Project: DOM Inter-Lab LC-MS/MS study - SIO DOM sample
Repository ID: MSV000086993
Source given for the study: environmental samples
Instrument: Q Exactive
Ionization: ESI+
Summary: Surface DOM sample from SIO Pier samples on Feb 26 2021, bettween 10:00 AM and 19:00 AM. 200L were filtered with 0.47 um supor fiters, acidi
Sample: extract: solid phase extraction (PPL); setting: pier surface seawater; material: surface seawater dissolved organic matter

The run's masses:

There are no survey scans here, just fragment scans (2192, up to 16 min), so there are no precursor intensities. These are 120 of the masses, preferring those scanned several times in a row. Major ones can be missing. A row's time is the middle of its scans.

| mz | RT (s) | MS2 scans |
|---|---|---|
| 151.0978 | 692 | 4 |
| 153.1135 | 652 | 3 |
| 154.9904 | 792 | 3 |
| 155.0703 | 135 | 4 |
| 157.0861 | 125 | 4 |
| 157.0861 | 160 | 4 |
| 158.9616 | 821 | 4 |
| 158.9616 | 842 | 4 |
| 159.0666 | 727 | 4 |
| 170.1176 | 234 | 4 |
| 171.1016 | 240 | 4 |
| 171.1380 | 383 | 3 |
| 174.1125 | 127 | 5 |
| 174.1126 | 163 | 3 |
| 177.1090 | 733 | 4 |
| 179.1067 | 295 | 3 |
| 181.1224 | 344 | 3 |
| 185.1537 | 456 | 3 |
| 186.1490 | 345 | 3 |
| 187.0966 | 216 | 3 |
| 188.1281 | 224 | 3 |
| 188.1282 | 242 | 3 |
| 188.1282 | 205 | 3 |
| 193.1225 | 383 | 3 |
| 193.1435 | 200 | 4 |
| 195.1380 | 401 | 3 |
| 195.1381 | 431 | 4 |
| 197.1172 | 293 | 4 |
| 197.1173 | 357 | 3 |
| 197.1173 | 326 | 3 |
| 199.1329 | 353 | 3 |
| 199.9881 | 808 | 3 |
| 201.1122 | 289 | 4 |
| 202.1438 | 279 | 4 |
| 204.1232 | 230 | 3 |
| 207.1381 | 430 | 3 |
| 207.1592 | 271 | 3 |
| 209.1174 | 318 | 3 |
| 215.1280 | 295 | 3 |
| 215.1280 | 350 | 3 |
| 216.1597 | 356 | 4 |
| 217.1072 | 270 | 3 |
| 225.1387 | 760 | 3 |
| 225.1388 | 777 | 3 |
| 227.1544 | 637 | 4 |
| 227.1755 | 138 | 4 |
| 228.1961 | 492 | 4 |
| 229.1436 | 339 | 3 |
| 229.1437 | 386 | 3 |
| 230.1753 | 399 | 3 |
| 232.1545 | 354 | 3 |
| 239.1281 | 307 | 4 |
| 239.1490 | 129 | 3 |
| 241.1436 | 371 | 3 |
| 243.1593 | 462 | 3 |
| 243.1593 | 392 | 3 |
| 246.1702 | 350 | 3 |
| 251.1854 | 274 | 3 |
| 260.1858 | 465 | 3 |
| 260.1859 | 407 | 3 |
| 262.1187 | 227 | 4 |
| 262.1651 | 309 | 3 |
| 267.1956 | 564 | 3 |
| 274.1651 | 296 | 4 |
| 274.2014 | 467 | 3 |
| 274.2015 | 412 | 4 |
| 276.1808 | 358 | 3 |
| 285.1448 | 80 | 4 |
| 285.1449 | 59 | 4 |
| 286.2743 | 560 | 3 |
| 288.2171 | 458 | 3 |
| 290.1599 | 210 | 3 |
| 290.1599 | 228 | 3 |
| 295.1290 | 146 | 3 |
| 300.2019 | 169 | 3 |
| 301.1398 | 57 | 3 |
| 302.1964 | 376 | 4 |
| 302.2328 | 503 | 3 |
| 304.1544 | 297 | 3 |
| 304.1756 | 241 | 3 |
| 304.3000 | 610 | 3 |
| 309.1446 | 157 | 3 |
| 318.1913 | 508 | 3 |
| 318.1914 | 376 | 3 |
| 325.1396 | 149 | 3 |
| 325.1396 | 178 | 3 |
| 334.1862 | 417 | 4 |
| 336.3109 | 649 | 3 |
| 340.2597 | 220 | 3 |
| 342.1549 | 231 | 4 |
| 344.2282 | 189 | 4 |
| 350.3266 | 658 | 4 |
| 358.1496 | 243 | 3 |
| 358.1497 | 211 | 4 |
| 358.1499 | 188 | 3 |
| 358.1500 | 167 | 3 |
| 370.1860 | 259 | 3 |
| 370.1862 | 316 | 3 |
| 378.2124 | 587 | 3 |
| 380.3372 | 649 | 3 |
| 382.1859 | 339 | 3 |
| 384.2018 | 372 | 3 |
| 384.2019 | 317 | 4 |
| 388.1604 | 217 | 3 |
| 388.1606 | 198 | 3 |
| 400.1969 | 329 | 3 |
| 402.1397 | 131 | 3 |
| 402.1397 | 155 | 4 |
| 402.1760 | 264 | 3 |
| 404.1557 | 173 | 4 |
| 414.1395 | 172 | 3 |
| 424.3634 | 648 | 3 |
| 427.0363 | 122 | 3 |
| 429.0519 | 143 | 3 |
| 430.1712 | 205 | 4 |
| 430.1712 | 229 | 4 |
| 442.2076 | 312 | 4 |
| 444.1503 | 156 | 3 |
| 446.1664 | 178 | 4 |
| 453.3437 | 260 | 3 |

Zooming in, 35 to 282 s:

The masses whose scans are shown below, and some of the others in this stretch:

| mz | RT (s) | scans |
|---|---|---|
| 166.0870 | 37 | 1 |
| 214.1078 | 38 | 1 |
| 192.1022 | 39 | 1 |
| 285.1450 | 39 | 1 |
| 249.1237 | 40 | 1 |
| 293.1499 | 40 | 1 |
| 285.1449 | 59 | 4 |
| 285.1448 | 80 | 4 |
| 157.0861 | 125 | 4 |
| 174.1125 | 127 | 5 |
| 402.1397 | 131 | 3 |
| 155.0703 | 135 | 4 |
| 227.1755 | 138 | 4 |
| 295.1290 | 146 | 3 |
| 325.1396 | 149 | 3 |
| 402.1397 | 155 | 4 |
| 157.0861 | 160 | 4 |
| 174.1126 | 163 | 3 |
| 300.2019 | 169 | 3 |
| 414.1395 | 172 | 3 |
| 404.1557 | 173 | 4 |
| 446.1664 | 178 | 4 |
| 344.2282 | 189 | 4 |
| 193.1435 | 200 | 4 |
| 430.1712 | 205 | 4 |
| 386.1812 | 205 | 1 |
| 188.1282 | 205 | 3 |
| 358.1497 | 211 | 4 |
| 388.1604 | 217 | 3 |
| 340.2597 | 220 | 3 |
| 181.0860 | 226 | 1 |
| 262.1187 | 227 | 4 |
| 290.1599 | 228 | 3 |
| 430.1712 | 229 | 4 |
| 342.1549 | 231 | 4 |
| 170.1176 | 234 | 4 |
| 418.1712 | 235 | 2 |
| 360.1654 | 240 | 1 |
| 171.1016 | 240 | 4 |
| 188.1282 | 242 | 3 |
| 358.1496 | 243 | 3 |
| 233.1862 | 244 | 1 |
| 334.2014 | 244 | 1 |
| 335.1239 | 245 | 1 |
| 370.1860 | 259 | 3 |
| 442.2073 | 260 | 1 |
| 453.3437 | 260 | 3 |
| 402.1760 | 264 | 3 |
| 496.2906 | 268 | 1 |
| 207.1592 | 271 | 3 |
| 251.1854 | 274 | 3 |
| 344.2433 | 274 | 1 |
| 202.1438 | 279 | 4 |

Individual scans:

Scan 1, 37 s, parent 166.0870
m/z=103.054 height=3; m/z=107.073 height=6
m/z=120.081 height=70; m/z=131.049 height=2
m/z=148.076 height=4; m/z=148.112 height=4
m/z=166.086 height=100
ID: Assigned product ions: 148.076 C9H10NO+, 120.081 C8H10N+. Ion formula C9H12NO2+; adduct and structure open. Likely class: Carboxylic acids and derivatives.

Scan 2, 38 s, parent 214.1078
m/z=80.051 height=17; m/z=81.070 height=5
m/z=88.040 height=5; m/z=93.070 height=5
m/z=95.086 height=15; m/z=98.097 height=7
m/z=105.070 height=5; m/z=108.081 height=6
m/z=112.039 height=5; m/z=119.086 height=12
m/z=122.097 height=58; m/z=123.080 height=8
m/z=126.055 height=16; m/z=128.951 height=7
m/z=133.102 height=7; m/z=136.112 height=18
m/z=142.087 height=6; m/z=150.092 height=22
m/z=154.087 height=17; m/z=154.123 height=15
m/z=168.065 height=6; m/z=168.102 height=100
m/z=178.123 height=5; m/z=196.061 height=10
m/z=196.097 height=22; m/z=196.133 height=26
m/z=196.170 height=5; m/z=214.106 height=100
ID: Assigned product ions: 196.097 C10H14NO3+, 168.102 C9H14NO2+, 150.092 C9H12NO+, 122.097 C8H12N+. C10H15NO4, [M+H]+: kainic acid or an isomer (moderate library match). C=C(C)C1CNC(C(=O)O)C1CC(=O)O

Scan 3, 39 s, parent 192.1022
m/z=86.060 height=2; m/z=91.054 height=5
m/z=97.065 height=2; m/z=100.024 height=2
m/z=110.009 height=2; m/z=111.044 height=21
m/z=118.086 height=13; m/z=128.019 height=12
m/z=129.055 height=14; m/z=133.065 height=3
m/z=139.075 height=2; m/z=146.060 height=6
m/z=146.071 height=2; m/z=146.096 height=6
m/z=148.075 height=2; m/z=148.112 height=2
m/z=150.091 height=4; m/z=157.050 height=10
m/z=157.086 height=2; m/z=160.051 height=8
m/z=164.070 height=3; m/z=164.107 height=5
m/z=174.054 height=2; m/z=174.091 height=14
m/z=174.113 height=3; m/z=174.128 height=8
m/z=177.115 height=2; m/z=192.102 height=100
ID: Assigned ions: 174.091 C11H12NO+, 146.096 C10H12N+, 146.060 C9H8NO+, 111.044 C6H7O2+. Ion formula C11H14NO2+; adduct and structure open.

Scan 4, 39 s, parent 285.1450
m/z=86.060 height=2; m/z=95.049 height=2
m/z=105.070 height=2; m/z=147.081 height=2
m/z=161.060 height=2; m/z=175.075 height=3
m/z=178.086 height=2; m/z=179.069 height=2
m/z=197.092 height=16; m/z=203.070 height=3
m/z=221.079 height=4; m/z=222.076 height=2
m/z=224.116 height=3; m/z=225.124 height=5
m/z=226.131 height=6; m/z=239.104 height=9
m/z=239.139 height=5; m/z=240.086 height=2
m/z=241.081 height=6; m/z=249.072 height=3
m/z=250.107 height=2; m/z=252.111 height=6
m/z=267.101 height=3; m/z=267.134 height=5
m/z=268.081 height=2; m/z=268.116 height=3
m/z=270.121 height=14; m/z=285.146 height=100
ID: Fragments: 267.134 C13H19N2O4+, 241.081 C10H13N2O5+, 239.139 C12H19N2O3+, 197.092 C9H13N2O3+. C13H21N2O5+; most likely C13H20N2O5 as [M+H]+. No structure assigned. Likely class: Carboxylic acids and derivatives.
Structure candidates for C13H20N2O5 [M+H]+, most likely first:
  Palythene, CC=CNC1=C(OC)C(=NCC(=O)O)CC(O)(CO)C1: 0.15
  not listed: 0.85

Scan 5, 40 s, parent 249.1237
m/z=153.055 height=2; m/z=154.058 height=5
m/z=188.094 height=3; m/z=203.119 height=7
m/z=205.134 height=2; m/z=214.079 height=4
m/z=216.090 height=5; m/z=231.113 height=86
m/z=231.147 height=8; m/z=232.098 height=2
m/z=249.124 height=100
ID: Assigned ions: 231.113 C13H15N2O2+, 203.119 C12H15N2O+. C13H17N2O3+; most likely C13H16N2O3 as [M+H]+. No structure assigned.
Structure candidates for C13H16N2O3 [M+H]+, most likely first:
  Cc1c(N)c(O)c2c(C)c3n(c2c1O)CCC3O: 0.05
  Cc1c(CO)c2c(n1C)C(=O)C=C(N(C)C)C2=O: 0.05
  CC1=C(N2CC2)C(=O)C(CCO)=C(N2CC2)C1=O: 0.03
  not listed: 0.87

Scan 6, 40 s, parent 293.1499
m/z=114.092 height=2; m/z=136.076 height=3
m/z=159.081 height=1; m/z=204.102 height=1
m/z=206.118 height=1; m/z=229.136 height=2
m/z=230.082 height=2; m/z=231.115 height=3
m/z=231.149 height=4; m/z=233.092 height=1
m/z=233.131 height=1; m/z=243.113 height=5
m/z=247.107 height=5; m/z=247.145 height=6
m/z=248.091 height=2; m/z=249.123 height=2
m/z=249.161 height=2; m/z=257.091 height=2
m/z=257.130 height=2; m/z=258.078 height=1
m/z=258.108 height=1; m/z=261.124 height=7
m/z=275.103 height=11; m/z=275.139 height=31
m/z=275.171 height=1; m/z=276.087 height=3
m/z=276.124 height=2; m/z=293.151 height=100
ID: Assigned ions: 275.139 C15H19N2O3+, 261.124 C14H17N2O3+, 247.145 C14H19N2O2+, 247.107 C13H15N2O3+, 243.113 C14H15N2O2+, 231.149 C14H19N2O+. Ion formula C15H21N2O4+; adduct and structure open.

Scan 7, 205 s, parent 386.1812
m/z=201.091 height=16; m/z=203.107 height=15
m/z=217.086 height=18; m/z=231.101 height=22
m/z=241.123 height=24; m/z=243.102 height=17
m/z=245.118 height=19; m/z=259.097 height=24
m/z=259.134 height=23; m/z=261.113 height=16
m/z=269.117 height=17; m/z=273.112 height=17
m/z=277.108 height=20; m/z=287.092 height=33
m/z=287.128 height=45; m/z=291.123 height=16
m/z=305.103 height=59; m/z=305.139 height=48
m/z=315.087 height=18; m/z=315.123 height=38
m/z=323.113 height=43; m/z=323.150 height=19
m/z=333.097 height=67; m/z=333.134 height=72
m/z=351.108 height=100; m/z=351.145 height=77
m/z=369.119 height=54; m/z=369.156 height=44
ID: Mass differences fit NH3 to 369.156, H2O + NH3 to 351.145. Fragments: 351.145 C18H23O7+, 333.134 C18H21O6+. C18H28NO8+; most likely C18H24O8 as [M+NH4]+. No structure assigned.

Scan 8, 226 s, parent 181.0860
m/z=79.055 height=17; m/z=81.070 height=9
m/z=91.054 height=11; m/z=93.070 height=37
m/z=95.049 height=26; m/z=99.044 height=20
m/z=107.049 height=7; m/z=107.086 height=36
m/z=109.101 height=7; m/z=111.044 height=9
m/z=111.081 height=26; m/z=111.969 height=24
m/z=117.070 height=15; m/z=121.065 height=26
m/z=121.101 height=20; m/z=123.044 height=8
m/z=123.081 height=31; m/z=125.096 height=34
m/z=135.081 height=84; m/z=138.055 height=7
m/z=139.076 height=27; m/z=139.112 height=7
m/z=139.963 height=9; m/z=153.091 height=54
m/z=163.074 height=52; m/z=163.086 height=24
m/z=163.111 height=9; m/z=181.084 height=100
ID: Mass differences fit H2O to 163.074, CO to 153.091, CH2O2 to 135.081, C2H2O3 to 107.086. Low-mass fragments fit 153.091 C9H13O2+, 135.081 C9H11O+, 125.096 C8H13O+, 107.086 C8H11+, 93.070 C7H9+.

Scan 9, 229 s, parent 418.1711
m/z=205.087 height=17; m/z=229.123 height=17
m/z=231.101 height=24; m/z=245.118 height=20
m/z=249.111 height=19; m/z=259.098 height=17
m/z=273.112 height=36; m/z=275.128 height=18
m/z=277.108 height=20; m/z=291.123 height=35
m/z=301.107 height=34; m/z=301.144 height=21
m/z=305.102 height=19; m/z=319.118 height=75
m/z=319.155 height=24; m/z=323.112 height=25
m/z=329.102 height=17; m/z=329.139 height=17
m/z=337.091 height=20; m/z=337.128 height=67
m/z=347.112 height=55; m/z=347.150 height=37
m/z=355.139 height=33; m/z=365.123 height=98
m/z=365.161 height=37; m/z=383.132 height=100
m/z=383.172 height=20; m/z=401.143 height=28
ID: Fragments: 365.123 C18H21O8+, 319.118 C17H19O6+. C18H28NO10+; most likely C18H24O10 as [M+NH4]+. No structure assigned.

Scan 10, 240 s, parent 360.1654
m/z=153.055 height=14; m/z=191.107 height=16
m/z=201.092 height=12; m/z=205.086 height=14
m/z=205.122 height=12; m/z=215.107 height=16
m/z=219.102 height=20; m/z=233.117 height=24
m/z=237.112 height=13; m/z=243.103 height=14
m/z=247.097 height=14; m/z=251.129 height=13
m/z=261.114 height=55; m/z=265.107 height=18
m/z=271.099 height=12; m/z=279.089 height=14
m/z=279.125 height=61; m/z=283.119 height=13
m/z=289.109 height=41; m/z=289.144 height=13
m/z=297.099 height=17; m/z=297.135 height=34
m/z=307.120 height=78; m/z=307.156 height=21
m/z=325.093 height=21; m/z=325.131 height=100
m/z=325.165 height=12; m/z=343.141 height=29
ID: Ion formula probably C16H26NO8+. Another ion of the same compound would help confirm this.

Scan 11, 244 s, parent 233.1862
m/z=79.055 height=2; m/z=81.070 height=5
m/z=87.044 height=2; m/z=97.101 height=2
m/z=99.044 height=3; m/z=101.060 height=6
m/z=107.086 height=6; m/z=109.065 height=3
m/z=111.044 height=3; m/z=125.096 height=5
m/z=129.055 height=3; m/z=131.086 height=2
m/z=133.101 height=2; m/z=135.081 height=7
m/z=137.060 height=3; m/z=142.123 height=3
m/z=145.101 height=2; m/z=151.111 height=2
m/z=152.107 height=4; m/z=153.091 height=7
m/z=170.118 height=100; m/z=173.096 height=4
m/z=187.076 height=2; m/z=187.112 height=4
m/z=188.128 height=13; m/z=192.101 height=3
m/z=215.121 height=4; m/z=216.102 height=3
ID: Mass differences fit C2H7N to 188.128. Peaks explained: 188.128 C9H18NO3+, 170.118 C9H16NO2+, 101.060 C5H9O2+. C11H25N2O3+; most likely C11H21NO3 as [M+NH4]+. No structure assigned.
Structure candidates for C11H21NO3 [M+NH4]+, most likely first:
  ethyl 9-amino-9-oxononanoate, CCOC(=O)CCCCCCCC(N)=O: 0.11
  not listed: 0.89

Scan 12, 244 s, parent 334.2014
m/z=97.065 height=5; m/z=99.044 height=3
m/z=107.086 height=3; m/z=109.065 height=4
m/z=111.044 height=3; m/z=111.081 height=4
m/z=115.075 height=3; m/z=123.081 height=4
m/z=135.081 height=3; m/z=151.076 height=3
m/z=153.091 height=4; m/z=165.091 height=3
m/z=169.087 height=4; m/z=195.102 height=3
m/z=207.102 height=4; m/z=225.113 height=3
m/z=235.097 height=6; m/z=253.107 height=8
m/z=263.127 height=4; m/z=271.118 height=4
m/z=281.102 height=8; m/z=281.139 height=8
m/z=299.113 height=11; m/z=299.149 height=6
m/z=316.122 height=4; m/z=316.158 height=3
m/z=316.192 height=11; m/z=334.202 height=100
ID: Ion formula C19H28NO4+; adduct and structure open.

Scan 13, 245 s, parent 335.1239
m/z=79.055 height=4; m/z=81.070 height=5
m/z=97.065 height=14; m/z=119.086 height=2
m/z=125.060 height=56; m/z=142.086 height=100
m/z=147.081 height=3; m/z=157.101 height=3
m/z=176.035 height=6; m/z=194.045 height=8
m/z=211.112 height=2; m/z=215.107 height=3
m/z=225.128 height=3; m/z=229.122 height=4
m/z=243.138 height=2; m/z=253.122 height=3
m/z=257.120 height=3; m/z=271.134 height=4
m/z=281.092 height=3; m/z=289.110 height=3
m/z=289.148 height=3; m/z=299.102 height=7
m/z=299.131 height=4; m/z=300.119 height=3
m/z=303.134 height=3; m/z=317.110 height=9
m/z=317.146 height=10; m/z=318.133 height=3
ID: Ion formula probably C16H19N2O6+. This scan alone may not settle the call.

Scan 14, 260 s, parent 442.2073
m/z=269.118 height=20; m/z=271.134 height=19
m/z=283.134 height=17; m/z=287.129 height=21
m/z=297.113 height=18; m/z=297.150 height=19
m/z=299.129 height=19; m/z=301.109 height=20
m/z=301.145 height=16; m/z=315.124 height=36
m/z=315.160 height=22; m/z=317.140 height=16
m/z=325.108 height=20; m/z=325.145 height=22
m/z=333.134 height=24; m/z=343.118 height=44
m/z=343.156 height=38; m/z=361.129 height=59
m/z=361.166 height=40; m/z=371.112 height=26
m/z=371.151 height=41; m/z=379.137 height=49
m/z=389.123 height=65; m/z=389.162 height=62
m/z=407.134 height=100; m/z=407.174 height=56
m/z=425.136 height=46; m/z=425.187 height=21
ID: Peaks explained: 361.129 C19H21O7+, 343.118 C19H19O6+. C21H32NO9+; most likely C21H28O9 as [M+NH4]+. No structure assigned.

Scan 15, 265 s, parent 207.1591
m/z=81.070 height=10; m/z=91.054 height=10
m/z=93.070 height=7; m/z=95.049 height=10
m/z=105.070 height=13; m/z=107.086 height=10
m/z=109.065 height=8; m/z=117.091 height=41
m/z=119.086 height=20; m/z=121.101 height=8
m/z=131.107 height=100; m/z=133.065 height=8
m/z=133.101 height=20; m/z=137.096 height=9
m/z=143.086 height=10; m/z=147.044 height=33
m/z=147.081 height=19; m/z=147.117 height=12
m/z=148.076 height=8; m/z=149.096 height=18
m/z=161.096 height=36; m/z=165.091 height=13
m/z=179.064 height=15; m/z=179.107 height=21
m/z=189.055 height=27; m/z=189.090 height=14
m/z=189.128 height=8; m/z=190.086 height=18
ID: Peaks explained: 131.107 C7H15O2+, 119.086 C9H11+, 117.091 C6H13O2+, 107.086 C8H11+, 105.070 C8H9+, 81.070 C6H9+. C10H23O4+; most likely C10H22O4 as [M+H]+. No structure assigned.

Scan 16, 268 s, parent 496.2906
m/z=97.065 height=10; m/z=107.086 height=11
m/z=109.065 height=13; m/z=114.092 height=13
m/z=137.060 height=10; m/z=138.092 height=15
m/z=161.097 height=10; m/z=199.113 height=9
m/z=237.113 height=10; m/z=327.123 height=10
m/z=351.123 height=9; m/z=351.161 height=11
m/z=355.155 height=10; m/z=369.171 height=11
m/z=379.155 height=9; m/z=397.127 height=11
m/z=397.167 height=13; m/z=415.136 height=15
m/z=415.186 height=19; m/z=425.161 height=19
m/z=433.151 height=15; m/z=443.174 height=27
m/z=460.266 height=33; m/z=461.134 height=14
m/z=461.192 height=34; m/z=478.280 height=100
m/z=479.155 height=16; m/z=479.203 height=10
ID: Mass differences fit H2O to 478.280. Assigned product ions: 478.280 C26H40NO7+, 138.092 C8H12NO+, 114.092 C6H12NO+, 109.065 C7H9O+. Ion formula C26H42NO8+; adduct and structure open.

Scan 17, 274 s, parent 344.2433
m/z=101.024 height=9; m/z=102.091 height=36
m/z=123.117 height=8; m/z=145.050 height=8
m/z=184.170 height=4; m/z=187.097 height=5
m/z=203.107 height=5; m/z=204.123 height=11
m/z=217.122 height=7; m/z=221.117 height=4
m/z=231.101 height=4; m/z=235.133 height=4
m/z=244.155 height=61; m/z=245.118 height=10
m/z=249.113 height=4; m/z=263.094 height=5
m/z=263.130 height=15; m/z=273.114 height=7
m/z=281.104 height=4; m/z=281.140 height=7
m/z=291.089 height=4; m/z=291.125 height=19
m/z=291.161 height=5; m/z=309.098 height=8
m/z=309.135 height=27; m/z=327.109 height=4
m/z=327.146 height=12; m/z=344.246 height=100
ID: Low-mass fragments fit 145.050 C6H9O4+, 123.117 C9H15+, 102.091 C5H12NO+, 101.024 C4H5O3+.

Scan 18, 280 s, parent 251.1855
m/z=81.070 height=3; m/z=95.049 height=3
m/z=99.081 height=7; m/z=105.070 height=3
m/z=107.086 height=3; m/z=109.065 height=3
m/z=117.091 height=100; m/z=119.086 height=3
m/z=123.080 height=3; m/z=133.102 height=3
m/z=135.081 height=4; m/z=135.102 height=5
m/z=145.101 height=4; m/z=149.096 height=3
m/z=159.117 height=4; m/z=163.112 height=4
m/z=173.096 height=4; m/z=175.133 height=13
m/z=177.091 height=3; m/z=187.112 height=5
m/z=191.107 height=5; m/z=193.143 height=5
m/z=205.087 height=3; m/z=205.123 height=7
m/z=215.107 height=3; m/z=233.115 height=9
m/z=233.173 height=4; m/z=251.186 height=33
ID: Fragment formulas: 175.133 C9H19O3+, 117.091 C6H13O2+, 99.081 C6H11O+. C12H27O5+; most likely C12H26O5 as [M+H]+. No structure assigned.

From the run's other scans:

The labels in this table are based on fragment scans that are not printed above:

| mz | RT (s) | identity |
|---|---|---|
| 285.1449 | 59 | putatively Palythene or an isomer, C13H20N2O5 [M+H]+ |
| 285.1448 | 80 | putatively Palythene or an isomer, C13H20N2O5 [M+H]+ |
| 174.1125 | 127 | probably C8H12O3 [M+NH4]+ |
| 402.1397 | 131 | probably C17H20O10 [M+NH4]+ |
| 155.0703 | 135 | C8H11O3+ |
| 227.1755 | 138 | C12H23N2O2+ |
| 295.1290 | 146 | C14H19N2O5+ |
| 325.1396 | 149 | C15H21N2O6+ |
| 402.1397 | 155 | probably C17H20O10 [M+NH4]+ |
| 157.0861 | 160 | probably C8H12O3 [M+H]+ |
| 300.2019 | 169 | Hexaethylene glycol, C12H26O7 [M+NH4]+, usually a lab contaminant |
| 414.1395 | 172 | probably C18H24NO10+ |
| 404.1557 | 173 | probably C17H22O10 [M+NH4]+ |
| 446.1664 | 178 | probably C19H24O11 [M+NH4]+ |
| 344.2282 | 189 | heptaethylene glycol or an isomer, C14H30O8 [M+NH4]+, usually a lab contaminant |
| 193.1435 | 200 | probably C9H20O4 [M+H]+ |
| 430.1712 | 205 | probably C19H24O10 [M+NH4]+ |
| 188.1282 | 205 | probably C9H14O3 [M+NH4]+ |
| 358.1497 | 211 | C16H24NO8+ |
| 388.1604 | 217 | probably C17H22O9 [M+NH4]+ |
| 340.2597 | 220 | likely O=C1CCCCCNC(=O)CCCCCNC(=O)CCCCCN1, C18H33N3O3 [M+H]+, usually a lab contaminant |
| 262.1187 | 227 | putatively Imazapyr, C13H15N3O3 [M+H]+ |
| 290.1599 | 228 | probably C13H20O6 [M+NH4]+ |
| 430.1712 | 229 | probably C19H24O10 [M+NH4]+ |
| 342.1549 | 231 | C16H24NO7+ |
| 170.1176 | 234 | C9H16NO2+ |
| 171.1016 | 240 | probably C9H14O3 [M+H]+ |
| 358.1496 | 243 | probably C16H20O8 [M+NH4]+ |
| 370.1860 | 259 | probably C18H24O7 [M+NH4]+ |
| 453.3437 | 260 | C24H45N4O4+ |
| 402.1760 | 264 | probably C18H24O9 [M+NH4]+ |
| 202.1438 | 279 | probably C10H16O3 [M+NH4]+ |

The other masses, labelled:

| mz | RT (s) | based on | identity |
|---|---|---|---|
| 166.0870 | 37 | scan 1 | C9H12NO2+ |
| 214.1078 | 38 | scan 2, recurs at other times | tentatively kainic acid or an isomer, C10H15NO4 [M+H]+ (perhaps background, or a peak's tail) |
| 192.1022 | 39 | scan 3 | C11H14NO2+ |
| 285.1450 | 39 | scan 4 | probably C13H20N2O5 [M+H]+ |
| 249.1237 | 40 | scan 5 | probably C13H16N2O3 [M+H]+ |
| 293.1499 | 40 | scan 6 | C15H21N2O4+ |
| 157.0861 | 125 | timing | probably [M+H]+ of the molecule that gives 174.1125 (C8H12O3) |
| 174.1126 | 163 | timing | probably [M+NH4]+ of the molecule that gives 157.0861 (C8H12O3) |
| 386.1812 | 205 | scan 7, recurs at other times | probably C18H24O8 [M+NH4]+ (perhaps background, or a peak's tail) |
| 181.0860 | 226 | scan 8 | not assigned |
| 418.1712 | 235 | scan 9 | probably C18H24O10 [M+NH4]+ |
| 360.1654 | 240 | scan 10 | tentatively C16H26NO8+ |
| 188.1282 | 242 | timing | probably [M+NH4]+ of the molecule that gives 171.1016 (C9H14O3) |
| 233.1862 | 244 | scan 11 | probably C11H21NO3 [M+NH4]+ |
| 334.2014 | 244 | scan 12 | C19H28NO4+ |
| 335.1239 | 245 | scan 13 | tentatively C16H19N2O6+ |
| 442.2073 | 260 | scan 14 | probably C21H28O9 [M+NH4]+ |
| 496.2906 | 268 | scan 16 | probably C26H42NO8+ |
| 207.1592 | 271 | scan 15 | probably C10H22O4 [M+H]+ |
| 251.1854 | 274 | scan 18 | probably C12H26O5 [M+H]+ |
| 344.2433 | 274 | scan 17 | not assigned |

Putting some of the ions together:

- At 127 s, 2 masses probably come from one molecule, C8H12O3: 174.1125 [M+NH4]+ and 157.0861 [M+H]+.
- At 160 s, 2 masses probably come from one molecule, C8H12O3: 157.0861 [M+H]+ and 174.1126 [M+NH4]+.
- At 240 s, 2 masses probably come from one molecule, C9H14O3: 171.1016 [M+H]+ and 188.1282 [M+NH4]+.